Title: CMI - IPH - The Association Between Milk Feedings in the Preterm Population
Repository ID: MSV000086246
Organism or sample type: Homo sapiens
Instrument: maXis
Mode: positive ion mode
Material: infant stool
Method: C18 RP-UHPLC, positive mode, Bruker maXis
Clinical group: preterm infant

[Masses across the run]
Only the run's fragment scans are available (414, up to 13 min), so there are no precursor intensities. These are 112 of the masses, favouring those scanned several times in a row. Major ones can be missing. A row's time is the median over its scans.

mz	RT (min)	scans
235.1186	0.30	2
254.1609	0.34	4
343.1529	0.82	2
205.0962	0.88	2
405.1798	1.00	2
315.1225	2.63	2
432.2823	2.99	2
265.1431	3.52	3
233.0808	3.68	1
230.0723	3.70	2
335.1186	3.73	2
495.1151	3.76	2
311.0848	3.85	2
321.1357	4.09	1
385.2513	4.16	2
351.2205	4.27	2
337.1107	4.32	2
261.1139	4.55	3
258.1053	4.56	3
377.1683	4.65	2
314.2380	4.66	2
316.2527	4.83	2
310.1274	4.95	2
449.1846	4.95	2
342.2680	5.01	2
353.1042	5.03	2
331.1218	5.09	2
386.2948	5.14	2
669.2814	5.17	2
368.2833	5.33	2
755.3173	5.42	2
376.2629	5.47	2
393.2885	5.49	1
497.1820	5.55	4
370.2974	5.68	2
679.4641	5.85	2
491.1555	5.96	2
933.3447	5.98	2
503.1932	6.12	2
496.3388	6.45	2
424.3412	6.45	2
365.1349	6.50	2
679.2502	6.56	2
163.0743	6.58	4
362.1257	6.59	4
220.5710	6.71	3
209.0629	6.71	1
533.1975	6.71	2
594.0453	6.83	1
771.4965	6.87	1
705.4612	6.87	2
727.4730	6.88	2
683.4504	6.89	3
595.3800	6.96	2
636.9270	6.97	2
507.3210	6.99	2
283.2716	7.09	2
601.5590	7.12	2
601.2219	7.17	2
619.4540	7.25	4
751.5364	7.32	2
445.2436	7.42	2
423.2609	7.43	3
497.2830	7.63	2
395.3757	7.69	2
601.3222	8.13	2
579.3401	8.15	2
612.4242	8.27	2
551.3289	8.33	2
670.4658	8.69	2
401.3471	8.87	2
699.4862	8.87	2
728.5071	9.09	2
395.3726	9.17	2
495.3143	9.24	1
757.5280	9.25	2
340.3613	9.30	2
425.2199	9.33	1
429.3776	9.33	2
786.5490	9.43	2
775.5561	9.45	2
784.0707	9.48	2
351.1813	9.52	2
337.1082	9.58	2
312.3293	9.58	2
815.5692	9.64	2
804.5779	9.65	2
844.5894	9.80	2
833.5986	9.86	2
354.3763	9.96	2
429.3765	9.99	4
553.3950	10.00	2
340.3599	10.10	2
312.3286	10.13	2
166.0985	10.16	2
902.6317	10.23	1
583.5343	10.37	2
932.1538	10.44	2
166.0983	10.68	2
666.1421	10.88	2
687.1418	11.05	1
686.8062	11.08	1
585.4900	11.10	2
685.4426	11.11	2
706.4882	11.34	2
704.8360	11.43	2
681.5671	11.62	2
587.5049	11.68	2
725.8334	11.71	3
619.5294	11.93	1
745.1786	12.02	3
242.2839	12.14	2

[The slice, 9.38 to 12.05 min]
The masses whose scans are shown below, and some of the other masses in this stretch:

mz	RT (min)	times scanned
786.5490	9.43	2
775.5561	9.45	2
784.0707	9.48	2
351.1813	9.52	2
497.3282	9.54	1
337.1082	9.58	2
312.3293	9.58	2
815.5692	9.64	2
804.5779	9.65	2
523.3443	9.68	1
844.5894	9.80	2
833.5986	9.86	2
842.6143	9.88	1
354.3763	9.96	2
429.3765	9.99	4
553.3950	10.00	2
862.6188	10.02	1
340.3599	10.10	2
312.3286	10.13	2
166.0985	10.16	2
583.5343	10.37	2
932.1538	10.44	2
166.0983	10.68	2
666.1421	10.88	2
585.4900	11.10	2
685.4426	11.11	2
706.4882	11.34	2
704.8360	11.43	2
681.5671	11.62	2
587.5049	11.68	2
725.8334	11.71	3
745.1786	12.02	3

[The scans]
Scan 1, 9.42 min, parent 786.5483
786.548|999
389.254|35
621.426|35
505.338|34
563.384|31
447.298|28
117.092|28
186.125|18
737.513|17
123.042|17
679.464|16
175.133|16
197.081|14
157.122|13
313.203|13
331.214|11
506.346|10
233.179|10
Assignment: Small ions: 117.092 C6H13O2+.

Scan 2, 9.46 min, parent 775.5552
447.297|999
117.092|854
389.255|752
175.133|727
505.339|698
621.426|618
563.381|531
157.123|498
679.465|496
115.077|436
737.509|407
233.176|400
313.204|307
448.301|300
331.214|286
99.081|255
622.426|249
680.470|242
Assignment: Small ions: 157.123 C9H17O2+, 99.081 C6H11O+.

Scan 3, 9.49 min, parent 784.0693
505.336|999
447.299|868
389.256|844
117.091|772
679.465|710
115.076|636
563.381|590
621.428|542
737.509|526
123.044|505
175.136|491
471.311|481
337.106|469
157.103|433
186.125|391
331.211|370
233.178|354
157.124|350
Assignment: Small ions: 117.091 C6H13O2+, 115.076 C6H11O2+.

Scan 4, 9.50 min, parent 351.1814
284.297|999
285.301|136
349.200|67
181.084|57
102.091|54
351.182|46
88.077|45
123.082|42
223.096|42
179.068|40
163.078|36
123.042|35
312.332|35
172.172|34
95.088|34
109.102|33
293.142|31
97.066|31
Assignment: Best ion formula, uncertain: C19H27O6+. This spectrum alone may not be enough to confirm it. Much of the strong signal is not assigned to this ion.

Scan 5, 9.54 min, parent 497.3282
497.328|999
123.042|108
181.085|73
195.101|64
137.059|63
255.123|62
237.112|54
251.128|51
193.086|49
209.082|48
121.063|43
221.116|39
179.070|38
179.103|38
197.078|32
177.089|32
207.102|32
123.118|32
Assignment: Not annotated.

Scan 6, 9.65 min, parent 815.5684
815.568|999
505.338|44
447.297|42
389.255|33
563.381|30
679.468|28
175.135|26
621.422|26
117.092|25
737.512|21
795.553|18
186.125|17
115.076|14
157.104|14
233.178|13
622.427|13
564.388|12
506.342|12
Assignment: Small ions: 117.092 C6H13O2+, 115.076 C6H11O2+.

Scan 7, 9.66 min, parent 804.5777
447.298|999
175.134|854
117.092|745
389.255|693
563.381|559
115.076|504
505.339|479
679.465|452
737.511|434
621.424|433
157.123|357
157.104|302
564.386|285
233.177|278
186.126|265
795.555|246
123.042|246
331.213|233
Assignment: Small ions: 157.123 C9H17O2+, 115.076 C6H11O2+.

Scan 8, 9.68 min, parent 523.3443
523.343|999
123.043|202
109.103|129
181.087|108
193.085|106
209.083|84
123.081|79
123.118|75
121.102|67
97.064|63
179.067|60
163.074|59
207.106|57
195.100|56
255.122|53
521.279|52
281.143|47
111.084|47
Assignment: Small ions: 123.118 C9H15+, 123.081 C8H11O+, 121.102 C9H13+.

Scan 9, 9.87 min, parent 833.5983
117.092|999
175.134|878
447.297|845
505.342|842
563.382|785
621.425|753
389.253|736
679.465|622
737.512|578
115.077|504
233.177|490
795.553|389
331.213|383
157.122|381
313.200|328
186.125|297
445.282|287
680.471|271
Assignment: Small ions: 157.122 C9H17O2+, 117.092 C6H13O2+.

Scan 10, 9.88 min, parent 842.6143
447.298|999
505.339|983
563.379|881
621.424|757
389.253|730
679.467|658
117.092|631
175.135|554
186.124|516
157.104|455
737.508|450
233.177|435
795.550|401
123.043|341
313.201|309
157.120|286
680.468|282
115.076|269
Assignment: Small ions: 117.092 C6H13O2+, 115.076 C6H11O2+.

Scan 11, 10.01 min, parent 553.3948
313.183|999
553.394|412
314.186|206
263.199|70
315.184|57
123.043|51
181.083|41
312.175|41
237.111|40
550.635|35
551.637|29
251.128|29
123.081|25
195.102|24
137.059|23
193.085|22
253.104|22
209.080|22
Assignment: Best ion formula, uncertain: C30H58NaO5S+.
Structure candidates for C30H58O5S [M+Na]+, most likely first:
Didodecyl 3,3'-sulphinylbispropionate, CCCCCCCCCCCCOC(=O)CC[S+]([O-])CCC(=O)OCCCCCCCCCCCC 0.35
not listed 0.65
Peaks:
181.083 C8H14NaO3+
313.183 C17H29O3S+
553.394 precursor

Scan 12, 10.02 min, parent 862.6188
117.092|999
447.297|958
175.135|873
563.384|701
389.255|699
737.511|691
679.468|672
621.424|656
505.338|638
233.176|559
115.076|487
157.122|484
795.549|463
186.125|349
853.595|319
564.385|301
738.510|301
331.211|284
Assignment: Small ions: 117.092 C6H13O2+, 115.076 C6H11O2+.

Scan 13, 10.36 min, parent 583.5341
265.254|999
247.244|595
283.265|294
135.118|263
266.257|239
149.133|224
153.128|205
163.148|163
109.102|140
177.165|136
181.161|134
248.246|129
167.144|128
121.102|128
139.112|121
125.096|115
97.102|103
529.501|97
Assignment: Ion C36H71O5+, likely [M+H]+ of C36H70O5; structure open. Likely class: Fatty Acyls.
Structure candidates for C36H70O5 [M+H]+, most likely first:
12-(12-hydroxyoctadecanoyloxy)octadecanoic acid, CCCCCCC(O)CCCCCCCCCCC(=O)OC(CCCCCC)CCCCCCCCCCC(=O)O 0.16
12-(7-hydroxyoctadecanoyloxy)octadecanoic acid, CCCCCCCCCCCC(O)CCCCCC(=O)OC(CCCCCC)CCCCCCCCCCC(=O)O 0.05
8-hydroxyoctadecanoyl 8-hydroxyoctadecanoate, CCCCCCCCCCC(O)CCCCCCC(=O)OC(=O)CCCCCCC(O)CCCCCCCCCC 0.03
not listed 0.76
Peaks:
97.102 C7H13+
121.102 C9H13+
125.096 C8H13O+
135.118 C10H15+
139.112 C9H15O+
149.133 C11H17+
153.128 C10H17O+
163.148 C12H19+
167.144 C11H19O+
265.254 C18H33O+
283.265 C18H35O2+

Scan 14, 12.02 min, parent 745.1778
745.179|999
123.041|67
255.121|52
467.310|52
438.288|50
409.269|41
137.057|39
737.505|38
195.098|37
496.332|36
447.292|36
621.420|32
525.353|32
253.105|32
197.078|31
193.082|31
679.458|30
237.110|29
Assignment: Unknown.

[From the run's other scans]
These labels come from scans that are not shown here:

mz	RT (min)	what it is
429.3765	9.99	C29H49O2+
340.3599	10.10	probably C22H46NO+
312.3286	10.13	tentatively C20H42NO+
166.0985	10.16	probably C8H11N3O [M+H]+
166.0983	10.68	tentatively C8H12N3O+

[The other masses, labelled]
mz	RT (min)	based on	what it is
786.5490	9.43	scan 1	unassigned
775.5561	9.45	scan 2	unassigned
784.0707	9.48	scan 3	unassigned
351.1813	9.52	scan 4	tentatively C19H27O6+ (the spectrum may be mixed)
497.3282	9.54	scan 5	unassigned
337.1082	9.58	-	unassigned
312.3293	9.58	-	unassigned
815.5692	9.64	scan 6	unassigned
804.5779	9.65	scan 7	unassigned
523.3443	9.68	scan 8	unassigned
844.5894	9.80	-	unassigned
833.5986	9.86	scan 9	unassigned
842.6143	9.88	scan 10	unassigned
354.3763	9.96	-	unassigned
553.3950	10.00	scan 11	tentatively C30H58NaO5S+
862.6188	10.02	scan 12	unassigned
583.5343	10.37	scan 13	probably C36H70O5 [M+H]+
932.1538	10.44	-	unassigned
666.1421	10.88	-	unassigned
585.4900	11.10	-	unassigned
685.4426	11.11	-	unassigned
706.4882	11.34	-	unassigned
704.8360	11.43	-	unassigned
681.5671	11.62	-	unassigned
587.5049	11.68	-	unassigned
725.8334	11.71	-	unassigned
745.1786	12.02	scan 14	unassigned